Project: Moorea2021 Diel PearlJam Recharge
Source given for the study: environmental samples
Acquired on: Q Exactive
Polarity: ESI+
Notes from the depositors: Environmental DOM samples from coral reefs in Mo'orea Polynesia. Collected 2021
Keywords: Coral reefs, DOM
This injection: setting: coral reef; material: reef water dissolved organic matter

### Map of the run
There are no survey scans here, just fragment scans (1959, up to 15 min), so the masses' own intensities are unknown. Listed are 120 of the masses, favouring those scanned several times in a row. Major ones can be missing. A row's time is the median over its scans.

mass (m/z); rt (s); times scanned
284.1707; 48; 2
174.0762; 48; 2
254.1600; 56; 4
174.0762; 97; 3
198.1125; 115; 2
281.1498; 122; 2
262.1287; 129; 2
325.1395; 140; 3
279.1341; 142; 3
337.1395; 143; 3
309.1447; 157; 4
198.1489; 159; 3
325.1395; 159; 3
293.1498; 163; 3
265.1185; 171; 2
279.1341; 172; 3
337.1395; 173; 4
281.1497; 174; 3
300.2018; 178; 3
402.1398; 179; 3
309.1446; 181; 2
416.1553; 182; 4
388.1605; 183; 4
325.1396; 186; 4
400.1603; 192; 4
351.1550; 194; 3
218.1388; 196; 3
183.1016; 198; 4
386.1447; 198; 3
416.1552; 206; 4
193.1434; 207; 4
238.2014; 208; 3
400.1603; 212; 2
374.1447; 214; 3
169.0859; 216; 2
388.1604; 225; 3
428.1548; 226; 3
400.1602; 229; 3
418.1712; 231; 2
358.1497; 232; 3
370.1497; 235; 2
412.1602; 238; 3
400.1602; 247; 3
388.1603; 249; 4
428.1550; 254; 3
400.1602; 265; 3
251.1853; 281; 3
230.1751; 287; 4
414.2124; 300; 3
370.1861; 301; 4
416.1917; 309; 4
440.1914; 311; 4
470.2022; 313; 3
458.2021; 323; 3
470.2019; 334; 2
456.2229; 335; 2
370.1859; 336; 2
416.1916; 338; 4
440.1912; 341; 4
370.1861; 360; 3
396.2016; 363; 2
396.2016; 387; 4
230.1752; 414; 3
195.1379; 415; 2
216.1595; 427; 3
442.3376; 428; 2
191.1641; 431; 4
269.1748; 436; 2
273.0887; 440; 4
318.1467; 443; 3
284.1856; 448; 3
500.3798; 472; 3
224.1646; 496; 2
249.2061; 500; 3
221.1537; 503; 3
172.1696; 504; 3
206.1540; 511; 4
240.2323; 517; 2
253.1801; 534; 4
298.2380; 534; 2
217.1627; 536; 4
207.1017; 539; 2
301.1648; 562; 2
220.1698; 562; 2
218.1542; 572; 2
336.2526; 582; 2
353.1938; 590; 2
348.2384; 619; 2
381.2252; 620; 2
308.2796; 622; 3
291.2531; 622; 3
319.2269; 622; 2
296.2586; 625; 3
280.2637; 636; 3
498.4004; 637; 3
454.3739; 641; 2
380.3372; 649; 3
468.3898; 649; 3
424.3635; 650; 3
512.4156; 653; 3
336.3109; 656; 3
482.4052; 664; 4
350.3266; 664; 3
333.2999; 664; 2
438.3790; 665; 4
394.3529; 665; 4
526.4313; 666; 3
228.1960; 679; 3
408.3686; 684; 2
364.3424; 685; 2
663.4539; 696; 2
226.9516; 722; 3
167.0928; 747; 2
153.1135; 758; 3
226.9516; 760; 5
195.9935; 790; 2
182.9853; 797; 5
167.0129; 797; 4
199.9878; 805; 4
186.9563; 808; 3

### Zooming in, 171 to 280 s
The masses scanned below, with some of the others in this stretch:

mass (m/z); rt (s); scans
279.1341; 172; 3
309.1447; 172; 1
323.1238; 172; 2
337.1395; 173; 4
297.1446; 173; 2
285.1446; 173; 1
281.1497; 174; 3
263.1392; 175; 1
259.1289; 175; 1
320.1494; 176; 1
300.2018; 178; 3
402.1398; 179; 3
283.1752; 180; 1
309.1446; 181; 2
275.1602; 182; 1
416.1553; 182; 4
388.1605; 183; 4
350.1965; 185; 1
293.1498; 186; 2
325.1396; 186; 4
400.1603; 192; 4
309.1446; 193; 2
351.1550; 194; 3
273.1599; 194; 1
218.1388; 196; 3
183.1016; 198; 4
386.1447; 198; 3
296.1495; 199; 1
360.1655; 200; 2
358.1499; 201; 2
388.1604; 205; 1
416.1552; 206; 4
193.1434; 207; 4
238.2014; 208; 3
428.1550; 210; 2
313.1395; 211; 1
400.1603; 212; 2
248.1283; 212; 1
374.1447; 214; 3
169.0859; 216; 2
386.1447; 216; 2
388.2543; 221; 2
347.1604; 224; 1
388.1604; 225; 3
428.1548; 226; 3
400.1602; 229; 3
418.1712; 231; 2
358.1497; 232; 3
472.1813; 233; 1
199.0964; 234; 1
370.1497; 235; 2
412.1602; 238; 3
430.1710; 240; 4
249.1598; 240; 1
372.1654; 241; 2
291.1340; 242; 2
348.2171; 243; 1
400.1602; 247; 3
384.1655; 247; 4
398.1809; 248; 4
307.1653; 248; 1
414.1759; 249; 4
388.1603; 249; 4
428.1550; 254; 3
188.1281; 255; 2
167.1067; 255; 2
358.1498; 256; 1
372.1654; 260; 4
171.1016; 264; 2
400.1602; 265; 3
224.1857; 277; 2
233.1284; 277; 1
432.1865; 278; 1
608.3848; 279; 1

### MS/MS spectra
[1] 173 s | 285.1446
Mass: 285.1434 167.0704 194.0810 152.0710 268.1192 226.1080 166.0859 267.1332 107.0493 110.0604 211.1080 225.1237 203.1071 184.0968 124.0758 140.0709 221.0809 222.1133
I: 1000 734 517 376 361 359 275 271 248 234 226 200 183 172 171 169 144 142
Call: Composition C13H21N2O5+; not identified further. (p = 0.99).
Assigned peaks:
- 107.0493: C7H7O+
- 110.0604: C6H8NO+
- 124.0758: C7H10NO+
- 140.0709: C7H10NO2+
- 152.0710: C8H10NO2+
- 166.0859: C9H12NO2+
- 167.0704: C9H11O3+
- 184.0968: C9H14NO3+
- 194.0810: C10H12NO3+ (C3H9NO2 lost)
- 211.1080: C10H15N2O3+ (C3H6O2 lost)
- 221.0809: C12H13O4+
- 222.1133: C12H16NO3+ (CH5NO2 lost)
- 225.1237: C11H17N2O3+ (C2H4O2 lost)
- 226.1080: C11H16NO4+ (C2H5NO lost)
- 267.1332: C13H19N2O4+ (H2O lost)
- 268.1192: C13H18NO5+ (NH3 lost)
- 285.1434: C13H21N2O5+ (precursor)

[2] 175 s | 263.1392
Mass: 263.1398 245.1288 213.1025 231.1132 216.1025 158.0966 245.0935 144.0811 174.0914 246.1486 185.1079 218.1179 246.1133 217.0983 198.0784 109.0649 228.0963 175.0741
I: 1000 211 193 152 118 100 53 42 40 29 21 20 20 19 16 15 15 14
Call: Composition C14H19N2O3+; not identified further. (p = 1.00).
Assigned peaks:
- 109.0649: C7H9O+
- 144.0811: C10H10N+
- 158.0966: C11H12N+
- 174.0914: C11H12NO+ (C3H7NO2 lost)
- 185.1079: C12H13N2+ (C2H6O3 lost)
- 213.1025: C13H13N2O+
- 216.1025: C13H14NO2+ (CH5NO lost)
- 217.0983: C12H13N2O2+ (C2H6O lost)
- 218.1179: C13H16NO2+ (CH3NO lost)
- 231.1132: C13H15N2O2+ (CH4O lost)
- 245.1288: C14H17N2O2+ (H2O lost)
- 246.1133: C14H16NO3+ (NH3 lost)
- 263.1398: C14H19N2O3+ (precursor)

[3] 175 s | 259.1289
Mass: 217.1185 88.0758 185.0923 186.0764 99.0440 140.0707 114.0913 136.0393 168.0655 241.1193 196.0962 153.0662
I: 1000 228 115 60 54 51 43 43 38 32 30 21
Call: Ion C11H19N2O5+, likely [M+H]+ of C11H18N2O5; structure open. (p = 0.91).
Assigned peaks:
- 88.0758: C4H10NO+
- 99.0440: C5H7O2+
- 114.0913: C6H12NO+
- 136.0393: C7H6NO2+
- 140.0707: C7H10NO2+
- 185.0923: C8H13N2O3+ (C3H6O2 lost)
- 186.0764: C8H12NO4+ (C3H7NO lost)
- 217.1185: C9H17N2O4+ (C2H2O lost)

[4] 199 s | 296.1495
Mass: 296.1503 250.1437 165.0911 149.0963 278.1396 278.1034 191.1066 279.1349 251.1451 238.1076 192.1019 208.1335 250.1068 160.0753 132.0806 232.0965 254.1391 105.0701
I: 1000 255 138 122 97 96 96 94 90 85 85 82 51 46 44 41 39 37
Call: Ion C15H22NO5+, likely [M+H]+ of C15H21NO5; structure open. (p = 0.87).
Assigned peaks:
- 105.0701: C8H9+
- 132.0806: C9H10N+
- 149.0963: C10H13O+
- 160.0753: C10H10NO+
- 165.0911: C10H13O2+
- 191.1066: C12H15O2+
- 192.1019: C11H14NO2+
- 208.1335: C12H18NO2+ (C3H4O3 lost)
- 232.0965: C13H14NO3+
- 238.1076: C12H16NO4+ (C3H6O lost)
- 250.1068: C13H16NO4+ (C2H6O lost)
- 250.1437: C14H20NO3+ (CH2O2 lost)
- 254.1391: C13H20NO4+ (C2H2O lost)
- 278.1396: C15H20NO4+ (H2O lost)
- 296.1503: C15H22NO5+ (precursor)

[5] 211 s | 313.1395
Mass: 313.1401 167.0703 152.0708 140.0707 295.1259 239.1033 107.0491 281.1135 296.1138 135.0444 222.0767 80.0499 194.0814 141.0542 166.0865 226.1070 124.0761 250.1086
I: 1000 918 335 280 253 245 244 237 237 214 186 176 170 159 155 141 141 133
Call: Composition C14H21N2O6+; not identified further. (p = 0.99).
Assigned peaks:
- 80.0499: C5H6N+
- 107.0491: C7H7O+
- 124.0761: C7H10NO+
- 135.0444: C8H7O2+
- 140.0707: C7H10NO2+
- 141.0542: C7H9O3+
- 152.0708: C8H10NO2+
- 166.0865: C9H12NO2+
- 167.0703: C9H11O3+
- 194.0814: C10H12NO3+
- 222.0767: C11H12NO4+ (C3H9NO2 lost)
- 226.1070: C11H16NO4+ (C3H5NO2 lost)
- 239.1033: C11H15N2O4+ (C3H6O2 lost)
- 250.1086: C13H16NO4+ (CH5NO2 lost)
- 281.1135: C13H17N2O5+ (CH4O lost)
- 296.1138: C14H18NO6+ (NH3 lost)
- 313.1401: C14H21N2O6+ (precursor)

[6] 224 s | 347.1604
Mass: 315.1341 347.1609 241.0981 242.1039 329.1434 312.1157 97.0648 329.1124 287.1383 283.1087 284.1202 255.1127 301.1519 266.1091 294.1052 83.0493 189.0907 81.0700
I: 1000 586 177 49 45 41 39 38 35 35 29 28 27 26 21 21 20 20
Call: Ion C18H23N2O5+, likely [M+H]+ of C18H22N2O5; structure open. (p = 0.92).
Assigned peaks:
- 241.0981: C14H13N2O2+
- 315.1341: C17H19N2O4+ (CH4O lost)
- 347.1609: C18H23N2O5+ (precursor)

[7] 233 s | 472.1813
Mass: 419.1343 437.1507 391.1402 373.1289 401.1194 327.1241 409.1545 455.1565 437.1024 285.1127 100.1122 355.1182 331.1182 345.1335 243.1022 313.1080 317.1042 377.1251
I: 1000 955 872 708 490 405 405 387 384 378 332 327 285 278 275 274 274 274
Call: Composition C21H30NO11+; not identified further. (p = 1.00).
Assigned peaks:
- 243.1022: C15H15O3+
- 313.1080: C18H17O5+
- 327.1241: C19H19O5+
- 331.1182: C18H19O6+
- 345.1335: C19H21O6+
- 355.1182: C20H19O6+
- 373.1289: C20H21O7+
- 391.1402: C20H23O8+
- 419.1343: C21H23O9+ (2 H2O + NH3 lost)
- 455.1565: C21H27O11+ (NH3 lost)

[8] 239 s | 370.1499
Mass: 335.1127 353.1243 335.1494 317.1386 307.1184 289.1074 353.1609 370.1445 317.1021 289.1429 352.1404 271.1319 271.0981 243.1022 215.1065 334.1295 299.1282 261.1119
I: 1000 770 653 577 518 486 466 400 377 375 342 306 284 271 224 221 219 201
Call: Composition C17H24NO8+; not identified further. (p = 0.99).
Assigned peaks:
- 215.1065: C14H15O2+
- 243.1022: C15H15O3+
- 261.1119: C15H17O4+
- 289.1074: C16H17O5+
- 307.1184: C16H19O6+ (CH5NO2 lost)
- 317.1021: C17H17O6+ (2 H2O + NH3 lost)
- 334.1295: C17H20NO6+ (2 H2O lost)
- 335.1127: C17H19O7+ (H2O + NH3 lost)
- 352.1404: C17H22NO7+ (H2O lost)
- 353.1243: C17H21O8+ (NH3 lost)

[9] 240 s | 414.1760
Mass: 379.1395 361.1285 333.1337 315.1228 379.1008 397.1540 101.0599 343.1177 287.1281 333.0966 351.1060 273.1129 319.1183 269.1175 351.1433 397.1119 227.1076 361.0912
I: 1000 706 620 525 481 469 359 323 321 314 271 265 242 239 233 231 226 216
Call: Ion C19H28NO9+, likely [M+NH4]+ of C19H24O9; structure open. (p = 0.98).
Assigned peaks:
- 101.0599: C5H9O2+
- 227.1076: C15H15O2+
- 269.1175: C17H17O3+
- 273.1129: C16H17O4+
- 287.1281: C17H19O4+
- 315.1228: C18H19O5+
- 319.1183: C17H19O6+
- 333.0966: C17H17O7+
- 333.1337: C18H21O6+
- 343.1177: C19H19O6+
- 351.1433: C18H23O7+ (CH5NO2 lost)
- 361.1285: C19H21O7+ (2 H2O + NH3 lost)
- 379.1395: C19H23O8+ (H2O + NH3 lost)

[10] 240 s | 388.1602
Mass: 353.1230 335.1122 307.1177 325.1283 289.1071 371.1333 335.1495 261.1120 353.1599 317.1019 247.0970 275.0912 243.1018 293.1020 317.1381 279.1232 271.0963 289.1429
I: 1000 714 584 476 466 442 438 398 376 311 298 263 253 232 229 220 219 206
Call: Ion C17H26NO9+, likely [M+NH4]+ of C17H22O9; structure open. (p = 0.99). Class: Prenol lipids.
Assigned peaks:
- 243.1018: C15H15O3+
- 247.0970: C14H15O4+
- 261.1120: C15H17O4+
- 271.0963: C16H15O4+
- 275.0912: C15H15O5+
- 279.1232: C15H19O5+
- 289.1071: C16H17O5+
- 293.1020: C15H17O6+
- 307.1177: C16H19O6+
- 317.1019: C17H17O6+
- 325.1283: C16H21O7+ (CH5NO2 lost)
- 335.1122: C17H19O7+ (2 H2O + NH3 lost)
- 353.1230: C17H21O8+ (H2O + NH3 lost)
- 371.1333: C17H23O9+ (NH3 lost)

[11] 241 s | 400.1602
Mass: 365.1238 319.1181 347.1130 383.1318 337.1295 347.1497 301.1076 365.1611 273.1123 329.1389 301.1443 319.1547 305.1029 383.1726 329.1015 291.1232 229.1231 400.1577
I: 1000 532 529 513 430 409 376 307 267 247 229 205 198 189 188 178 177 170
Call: Ion C18H26NO9+, likely [M+NH4]+ of C18H22O9; structure open. (p = 0.98).
Assigned peaks:
- 229.1231: C15H17O2+
- 273.1123: C16H17O4+
- 291.1232: C16H19O5+
- 301.1076: C17H17O5+
- 305.1029: C16H17O6+
- 319.1181: C17H19O6+
- 329.1015: C18H17O6+
- 337.1295: C17H21O7+ (CH5NO2 lost)
- 347.1130: C18H19O7+ (2 H2O + NH3 lost)
- 365.1238: C18H21O8+ (H2O + NH3 lost)
- 400.1577: C18H26NO9+ (precursor)

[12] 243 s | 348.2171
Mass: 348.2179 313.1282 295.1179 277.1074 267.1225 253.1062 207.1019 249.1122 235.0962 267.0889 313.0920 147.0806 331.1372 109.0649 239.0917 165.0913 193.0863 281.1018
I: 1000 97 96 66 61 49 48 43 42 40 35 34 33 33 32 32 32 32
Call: Best ion formula, uncertain: C20H30NO4+. The call may need more than this one scan.

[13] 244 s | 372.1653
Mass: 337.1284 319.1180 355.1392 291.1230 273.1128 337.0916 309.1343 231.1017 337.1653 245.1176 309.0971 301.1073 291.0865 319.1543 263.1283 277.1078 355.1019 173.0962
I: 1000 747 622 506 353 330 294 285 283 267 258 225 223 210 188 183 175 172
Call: Ion C17H26NO8+, likely [M+NH4]+ of C17H22O8; structure open. (p = 0.96).
Assigned peaks:
- 173.0962: C12H13O+
- 231.1017: C14H15O3+
- 245.1176: C15H17O3+
- 263.1283: C15H19O4+
- 273.1128: C16H17O4+
- 277.1078: C15H17O5+
- 291.0865: C15H15O6+
- 291.1230: C16H19O5+
- 301.1073: C17H17O5+
- 309.0971: C15H17O7+
- 309.1343: C16H21O6+ (CH5NO2 lost)
- 319.1180: C17H19O6+ (2 H2O + NH3 lost)
- 337.1284: C17H21O7+ (H2O + NH3 lost)
- 355.1392: C17H23O8+ (NH3 lost)

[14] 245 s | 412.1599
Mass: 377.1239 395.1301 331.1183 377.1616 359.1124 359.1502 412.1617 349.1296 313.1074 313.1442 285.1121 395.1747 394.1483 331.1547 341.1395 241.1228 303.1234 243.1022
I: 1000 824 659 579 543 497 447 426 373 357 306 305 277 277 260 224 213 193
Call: Ion C19H26NO9+, likely [M+NH4]+ of C19H22O9; structure open. (p = 0.91).
Assigned peaks:
- 241.1228: C16H17O2+
- 243.1022: C15H15O3+
- 285.1121: C17H17O4+
- 303.1234: C17H19O5+
- 313.1074: C18H17O5+
- 331.1183: C18H19O6+
- 349.1296: C18H21O7+ (CH5NO2 lost)
- 359.1124: C19H19O7+ (2 H2O + NH3 lost)
- 377.1239: C19H21O8+ (H2O + NH3 lost)
- 412.1617: C19H26NO9+ (precursor)

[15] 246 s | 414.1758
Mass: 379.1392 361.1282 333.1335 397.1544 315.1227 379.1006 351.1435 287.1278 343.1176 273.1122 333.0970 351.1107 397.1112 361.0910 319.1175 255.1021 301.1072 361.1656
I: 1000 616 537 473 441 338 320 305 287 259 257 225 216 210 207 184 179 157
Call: Ion C19H28NO9+, likely [M+NH4]+ of C19H24O9; structure open. (p = 0.98).
Assigned peaks:
- 255.1021: C16H15O3+
- 273.1122: C16H17O4+
- 287.1278: C17H19O4+
- 301.1072: C17H17O5+
- 315.1227: C18H19O5+
- 319.1175: C17H19O6+
- 333.0970: C17H17O7+
- 333.1335: C18H21O6+
- 343.1176: C19H19O6+
- 351.1435: C18H23O7+ (CH5NO2 lost)
- 361.1282: C19H21O7+ (2 H2O + NH3 lost)
- 379.1392: C19H23O8+ (H2O + NH3 lost)

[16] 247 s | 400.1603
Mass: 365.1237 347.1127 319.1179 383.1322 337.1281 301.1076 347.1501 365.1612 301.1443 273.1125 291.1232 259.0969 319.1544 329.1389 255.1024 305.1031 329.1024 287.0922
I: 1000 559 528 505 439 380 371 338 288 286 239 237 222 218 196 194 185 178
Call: Ion C18H26NO9+, likely [M+NH4]+ of C18H22O9; structure open. (p = 0.99).
Assigned peaks:
- 255.1024: C16H15O3+
- 259.0969: C15H15O4+
- 273.1125: C16H17O4+
- 287.0922: C16H15O5+
- 291.1232: C16H19O5+
- 301.1076: C17H17O5+
- 305.1031: C16H17O6+
- 319.1179: C17H19O6+
- 329.1024: C18H17O6+
- 337.1281: C17H21O7+ (CH5NO2 lost)
- 347.1127: C18H19O7+ (2 H2O + NH3 lost)
- 365.1237: C18H21O8+ (H2O + NH3 lost)

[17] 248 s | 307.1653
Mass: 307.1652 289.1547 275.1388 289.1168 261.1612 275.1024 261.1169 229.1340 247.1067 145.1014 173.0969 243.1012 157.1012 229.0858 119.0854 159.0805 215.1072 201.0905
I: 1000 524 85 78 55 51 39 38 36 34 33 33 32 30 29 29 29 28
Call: Ion C16H23N2O4+, likely [M+H]+ of C16H22N2O4; structure open. (p = 0.73).
Assigned peaks:
- 119.0854: C9H11+
- 145.1014: C11H13+
- 157.1012: C12H13+
- 159.0805: C11H11O+
- 173.0969: C12H13O+
- 201.0905: C13H13O2+
- 215.1072: C14H15O2+ (C2H8N2O2 lost)
- 229.0858: C14H13O3+
- 229.1340: C14H17N2O+ (C2H6O3 lost)
- 243.1012: C15H15O3+
- 275.1388: C15H19N2O3+ (CH4O lost)
- 289.1547: C16H21N2O3+ (H2O lost)
- 307.1652: C16H23N2O4+ (precursor)

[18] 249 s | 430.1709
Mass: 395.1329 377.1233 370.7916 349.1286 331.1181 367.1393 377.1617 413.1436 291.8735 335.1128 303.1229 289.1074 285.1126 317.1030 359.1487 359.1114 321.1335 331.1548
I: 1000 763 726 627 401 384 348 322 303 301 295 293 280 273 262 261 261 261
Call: Ion C19H28NO10+, likely [M+NH4]+ of C19H24O10; structure open. (p = 0.90).
Assigned peaks:
- 285.1126: C17H17O4+
- 289.1074: C16H17O5+
- 303.1229: C17H19O5+
- 317.1030: C17H17O6+
- 321.1335: C17H21O6+
- 331.1181: C18H19O6+
- 335.1128: C17H19O7+
- 349.1286: C18H21O7+
- 367.1393: C18H23O8+ (CH5NO2 lost)
- 377.1233: C19H21O8+ (2 H2O + NH3 lost)
- 395.1329: C19H23O9+ (H2O + NH3 lost)
- 413.1436: C19H25O10+ (NH3 lost)

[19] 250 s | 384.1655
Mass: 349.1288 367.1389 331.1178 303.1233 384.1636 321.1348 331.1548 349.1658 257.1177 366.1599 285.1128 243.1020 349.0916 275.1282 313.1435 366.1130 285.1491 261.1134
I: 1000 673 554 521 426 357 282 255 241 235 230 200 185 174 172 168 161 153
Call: Ion C18H26NO8+, likely [M+NH4]+ of C18H22O8; structure open. (p = 0.96).
Assigned peaks:
- 243.1020: C15H15O3+
- 257.1177: C16H17O3+
- 261.1134: C15H17O4+
- 275.1282: C16H19O4+
- 285.1128: C17H17O4+
- 303.1233: C17H19O5+
- 321.1348: C17H21O6+ (CH5NO2 lost)
- 331.1178: C18H19O6+ (2 H2O + NH3 lost)
- 349.1288: C18H21O7+ (H2O + NH3 lost)
- 367.1389: C18H23O8+ (NH3 lost)
- 384.1636: C18H26NO8+ (precursor)

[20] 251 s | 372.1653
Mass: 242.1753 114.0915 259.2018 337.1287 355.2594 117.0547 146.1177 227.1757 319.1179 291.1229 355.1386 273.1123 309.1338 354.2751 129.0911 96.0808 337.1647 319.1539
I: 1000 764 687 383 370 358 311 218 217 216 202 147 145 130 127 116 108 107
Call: Composition C17H26NO8+; not identified further. (p = 1.00).
Assigned peaks:
- 117.0547: C5H9O3+
- 129.0911: C7H13O2+
- 242.1753: C13H24NO3+
- 273.1123: C16H17O4+
- 291.1229: C16H19O5+
- 309.1338: C16H21O6+ (CH5NO2 lost)
- 319.1179: C17H19O6+ (2 H2O + NH3 lost)
- 337.1287: C17H21O7+ (H2O + NH3 lost)
- 355.1386: C17H23O8+ (NH3 lost)

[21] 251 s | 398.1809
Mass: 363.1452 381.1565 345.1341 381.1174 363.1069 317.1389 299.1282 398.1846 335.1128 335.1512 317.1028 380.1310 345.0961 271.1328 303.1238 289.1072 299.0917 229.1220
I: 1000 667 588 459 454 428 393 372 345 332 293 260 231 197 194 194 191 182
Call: Ion C19H28NO8+, likely [M+NH4]+ of C19H24O8; structure open. (p = 0.98).
Assigned peaks:
- 229.1220: C15H17O2+
- 271.1328: C17H19O3+
- 289.1072: C16H17O5+
- 299.0917: C17H15O5+
- 299.1282: C18H19O4+
- 303.1238: C17H19O5+
- 317.1028: C17H17O6+
- 317.1389: C18H21O5+
- 335.1128: C17H19O7+
- 345.1341: C19H21O6+ (2 H2O + NH3 lost)
- 363.1452: C19H23O7+ (H2O + NH3 lost)
- 398.1846: C19H28NO8+ (precursor)

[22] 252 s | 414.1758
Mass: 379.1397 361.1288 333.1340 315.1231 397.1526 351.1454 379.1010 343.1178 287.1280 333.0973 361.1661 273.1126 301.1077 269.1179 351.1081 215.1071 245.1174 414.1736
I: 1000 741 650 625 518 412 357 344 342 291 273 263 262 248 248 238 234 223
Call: Ion C19H28NO9+, likely [M+NH4]+ of C19H24O9; structure open. (p = 0.99).
Assigned peaks:
- 215.1071: C14H15O2+
- 245.1174: C15H17O3+
- 269.1179: C17H17O3+
- 273.1126: C16H17O4+
- 287.1280: C17H19O4+
- 301.1077: C17H17O5+
- 315.1231: C18H19O5+
- 333.0973: C17H17O7+
- 333.1340: C18H21O6+
- 343.1178: C19H19O6+
- 351.1081: C17H19O8+
- 351.1454: C18H23O7+ (CH5NO2 lost)
- 361.1288: C19H21O7+ (2 H2O + NH3 lost)
- 379.1397: C19H23O8+ (H2O + NH3 lost)
- 414.1736: C19H28NO9+ (precursor)

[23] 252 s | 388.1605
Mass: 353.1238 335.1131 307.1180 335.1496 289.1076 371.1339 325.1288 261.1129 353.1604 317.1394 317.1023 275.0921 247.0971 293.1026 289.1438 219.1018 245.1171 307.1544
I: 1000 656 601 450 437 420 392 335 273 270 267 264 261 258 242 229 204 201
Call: Ion C17H26NO9+, likely [M+NH4]+ of C17H22O9; structure open. (p = 0.98). Class: Prenol lipids.
Assigned peaks:
- 219.1018: C13H15O3+
- 245.1171: C15H17O3+
- 247.0971: C14H15O4+
- 261.1129: C15H17O4+
- 275.0921: C15H15O5+
- 289.1076: C16H17O5+
- 293.1026: C15H17O6+
- 307.1180: C16H19O6+
- 317.1023: C17H17O6+
- 325.1288: C16H21O7+ (CH5NO2 lost)
- 335.1131: C17H19O7+ (2 H2O + NH3 lost)
- 353.1238: C17H21O8+ (H2O + NH3 lost)
- 371.1339: C17H23O9+ (NH3 lost)

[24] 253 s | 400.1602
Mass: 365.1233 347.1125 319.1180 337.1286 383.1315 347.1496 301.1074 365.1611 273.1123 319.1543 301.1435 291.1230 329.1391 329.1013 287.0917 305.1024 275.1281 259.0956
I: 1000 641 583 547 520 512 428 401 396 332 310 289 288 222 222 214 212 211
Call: Ion C18H26NO9+, likely [M+NH4]+ of C18H22O9; structure open. (p = 0.98).
Assigned peaks:
- 273.1123: C16H17O4+
- 275.1281: C16H19O4+
- 287.0917: C16H15O5+
- 291.1230: C16H19O5+
- 301.1074: C17H17O5+
- 305.1024: C16H17O6+
- 319.1180: C17H19O6+
- 329.1013: C18H17O6+
- 337.1286: C17H21O7+ (CH5NO2 lost)
- 347.1125: C18H19O7+ (2 H2O + NH3 lost)
- 365.1233: C18H21O8+ (H2O + NH3 lost)

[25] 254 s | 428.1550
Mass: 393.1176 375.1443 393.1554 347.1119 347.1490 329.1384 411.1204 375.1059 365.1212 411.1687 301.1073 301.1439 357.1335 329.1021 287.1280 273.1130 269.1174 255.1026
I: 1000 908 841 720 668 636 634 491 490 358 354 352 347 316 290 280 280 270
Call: Ion C19H26NO10+, likely [M+NH4]+ of C19H22O10; structure open. (p = 0.91).
Assigned peaks:
- 255.1026: C16H15O3+
- 269.1174: C17H17O3+
- 273.1130: C16H17O4+
- 287.1280: C17H19O4+
- 301.1073: C17H17O5+
- 301.1439: C18H21O4+
- 329.1021: C18H17O6+
- 347.1119: C18H19O7+
- 393.1176: C19H21O9+ (H2O + NH3 lost)

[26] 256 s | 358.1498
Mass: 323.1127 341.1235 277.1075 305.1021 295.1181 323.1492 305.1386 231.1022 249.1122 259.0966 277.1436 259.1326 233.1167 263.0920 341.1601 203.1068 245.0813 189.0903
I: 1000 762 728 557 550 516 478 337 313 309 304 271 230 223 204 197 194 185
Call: Composition C16H24NO8+; not identified further. (p = 1.00).
Assigned peaks:
- 189.0903: C12H13O2+
- 203.1068: C13H15O2+
- 231.1022: C14H15O3+
- 233.1167: C14H17O3+
- 245.0813: C14H13O4+
- 249.1122: C14H17O4+
- 259.0966: C15H15O4+
- 263.0920: C14H15O5+
- 277.1075: C15H17O5+
- 295.1181: C15H19O6+ (CH5NO2 lost)
- 305.1021: C16H17O6+ (2 H2O + NH3 lost)
- 323.1127: C16H19O7+ (H2O + NH3 lost)
- 341.1235: C16H21O8+ (NH3 lost)

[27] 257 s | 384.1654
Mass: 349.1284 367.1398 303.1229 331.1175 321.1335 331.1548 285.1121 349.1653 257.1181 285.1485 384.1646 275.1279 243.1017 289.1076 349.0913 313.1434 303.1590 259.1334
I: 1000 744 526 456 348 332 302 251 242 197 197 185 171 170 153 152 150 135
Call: Ion C18H26NO8+, likely [M+NH4]+ of C18H22O8; structure open. (p = 0.97).
Assigned peaks:
- 243.1017: C15H15O3+
- 257.1181: C16H17O3+
- 259.1334: C16H19O3+
- 275.1279: C16H19O4+
- 285.1121: C17H17O4+
- 289.1076: C16H17O5+
- 303.1229: C17H19O5+
- 321.1335: C17H21O6+ (CH5NO2 lost)
- 331.1175: C18H19O6+ (2 H2O + NH3 lost)
- 349.1284: C18H21O7+ (H2O + NH3 lost)
- 367.1398: C18H23O8+ (NH3 lost)
- 384.1646: C18H26NO8+ (precursor)

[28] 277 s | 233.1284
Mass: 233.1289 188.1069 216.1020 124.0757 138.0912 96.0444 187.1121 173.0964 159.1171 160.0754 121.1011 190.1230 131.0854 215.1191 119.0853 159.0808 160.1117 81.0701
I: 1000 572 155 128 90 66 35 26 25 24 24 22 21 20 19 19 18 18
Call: Composition C13H17N2O2+; not identified further. (p = 1.00).
Assigned peaks:
- 96.0444: C5H6NO+
- 121.1011: C9H13+
- 124.0757: C7H10NO+
- 138.0912: C8H12NO+ (C5H5NO lost)
- 159.1171: C12H15+ (CH2N2O2 lost)
- 160.0754: C10H10NO+ (C3H7NO lost)
- 173.0964: C12H13O+ (CH4N2O lost)
- 188.1069: C12H14NO+ (CH3NO lost)
- 216.1020: C13H14NO2+ (NH3 lost)
- 233.1289: C13H17N2O2+ (precursor)

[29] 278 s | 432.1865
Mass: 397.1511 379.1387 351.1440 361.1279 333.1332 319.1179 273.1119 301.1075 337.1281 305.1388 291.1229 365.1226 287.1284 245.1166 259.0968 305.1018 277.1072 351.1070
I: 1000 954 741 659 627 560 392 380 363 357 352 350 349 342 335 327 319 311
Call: Ion C19H30NO10+, likely [M+NH4]+ of C19H26O10; structure open. (p = 0.91).
Assigned peaks:
- 273.1119: C16H17O4+
- 287.1284: C17H19O4+
- 291.1229: C16H19O5+
- 301.1075: C17H17O5+
- 305.1018: C16H17O6+
- 305.1388: C17H21O5+
- 319.1179: C17H19O6+
- 333.1332: C18H21O6+
- 337.1281: C17H21O7+
- 351.1070: C17H19O8+
- 351.1440: C18H23O7+
- 361.1279: C19H21O7+
- 365.1226: C18H21O8+
- 379.1387: C19H23O8+ (2 H2O + NH3 lost)
- 397.1511: C19H25O9+ (H2O + NH3 lost)

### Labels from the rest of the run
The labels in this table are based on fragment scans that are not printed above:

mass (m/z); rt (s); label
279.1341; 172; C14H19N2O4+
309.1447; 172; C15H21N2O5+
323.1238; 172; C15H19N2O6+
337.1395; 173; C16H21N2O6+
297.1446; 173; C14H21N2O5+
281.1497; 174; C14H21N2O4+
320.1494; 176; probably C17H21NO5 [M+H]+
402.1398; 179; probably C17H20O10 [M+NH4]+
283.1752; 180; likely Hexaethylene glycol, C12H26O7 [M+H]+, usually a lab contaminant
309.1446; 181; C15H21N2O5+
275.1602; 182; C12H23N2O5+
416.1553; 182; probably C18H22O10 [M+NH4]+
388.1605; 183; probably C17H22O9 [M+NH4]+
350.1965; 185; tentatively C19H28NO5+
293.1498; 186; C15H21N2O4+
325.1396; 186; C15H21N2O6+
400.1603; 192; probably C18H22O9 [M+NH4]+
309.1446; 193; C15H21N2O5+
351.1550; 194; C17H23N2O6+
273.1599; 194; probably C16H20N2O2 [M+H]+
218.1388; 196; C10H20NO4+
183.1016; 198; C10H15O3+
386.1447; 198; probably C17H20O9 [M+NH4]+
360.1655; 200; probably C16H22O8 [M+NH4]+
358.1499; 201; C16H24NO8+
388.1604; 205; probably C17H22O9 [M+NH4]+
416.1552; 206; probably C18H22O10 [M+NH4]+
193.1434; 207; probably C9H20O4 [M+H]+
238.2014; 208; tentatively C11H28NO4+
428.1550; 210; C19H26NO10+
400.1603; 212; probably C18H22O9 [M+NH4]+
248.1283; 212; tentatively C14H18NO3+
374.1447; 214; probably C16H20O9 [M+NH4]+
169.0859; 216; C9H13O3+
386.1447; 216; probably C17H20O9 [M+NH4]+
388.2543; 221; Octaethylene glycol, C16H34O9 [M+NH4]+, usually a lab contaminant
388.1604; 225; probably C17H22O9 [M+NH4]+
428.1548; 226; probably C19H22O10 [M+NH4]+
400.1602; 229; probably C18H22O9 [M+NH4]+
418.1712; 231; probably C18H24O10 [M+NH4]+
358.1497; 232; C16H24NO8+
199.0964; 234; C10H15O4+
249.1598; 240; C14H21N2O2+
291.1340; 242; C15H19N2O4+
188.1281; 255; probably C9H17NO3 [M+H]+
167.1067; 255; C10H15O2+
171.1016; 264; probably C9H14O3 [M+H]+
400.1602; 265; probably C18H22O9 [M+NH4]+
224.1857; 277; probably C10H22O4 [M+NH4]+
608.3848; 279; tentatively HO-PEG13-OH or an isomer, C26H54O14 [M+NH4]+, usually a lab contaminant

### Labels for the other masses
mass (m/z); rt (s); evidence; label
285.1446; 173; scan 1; C13H21N2O5+
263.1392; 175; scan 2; C14H19N2O3+
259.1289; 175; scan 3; probably C11H18N2O5 [M+H]+
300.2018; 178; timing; probably [M+NH4]+ of the molecule that gives 283.1752 (likely Hexaethylene glycol), usually a lab contaminant
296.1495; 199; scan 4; probably C15H21NO5 [M+H]+
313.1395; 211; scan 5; C14H21N2O6+
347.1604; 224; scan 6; probably C18H22N2O5 [M+H]+
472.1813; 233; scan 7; C21H30NO11+
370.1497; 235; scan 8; C17H24NO8+
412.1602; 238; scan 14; probably C19H22O9 [M+NH4]+
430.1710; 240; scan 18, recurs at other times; probably C19H24O10 [M+NH4]+ (perhaps background, or a peak's tail)
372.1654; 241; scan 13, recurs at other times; probably C17H22O8 [M+NH4]+ (perhaps background, or a peak's tail)
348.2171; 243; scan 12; tentatively C20H30NO4+
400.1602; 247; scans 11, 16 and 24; probably C18H22O9 [M+NH4]+
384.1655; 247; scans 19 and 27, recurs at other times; probably C18H22O8 [M+NH4]+ (perhaps background, or a peak's tail)
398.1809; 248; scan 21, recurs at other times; probably C19H24O8 [M+NH4]+ (perhaps background, or a peak's tail)
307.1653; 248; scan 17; probably C16H22N2O4 [M+H]+
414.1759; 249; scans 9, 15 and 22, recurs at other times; probably C19H24O9 [M+NH4]+ (perhaps background, or a peak's tail)
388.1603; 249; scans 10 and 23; probably C17H22O9 [M+NH4]+
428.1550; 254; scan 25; probably C19H22O10 [M+NH4]+
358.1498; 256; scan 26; C16H24NO8+
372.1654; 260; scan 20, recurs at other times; C17H26NO8+ (perhaps background, or a peak's tail)
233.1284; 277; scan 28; C13H17N2O2+
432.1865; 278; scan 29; probably C19H26O10 [M+NH4]+

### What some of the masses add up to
- At 180 s, 2 masses probably come from one molecule, likely Hexaethylene glycol (C12H26O7), usually a lab contaminant: 283.1752 [M+H]+ and 300.2018 [M+NH4]+.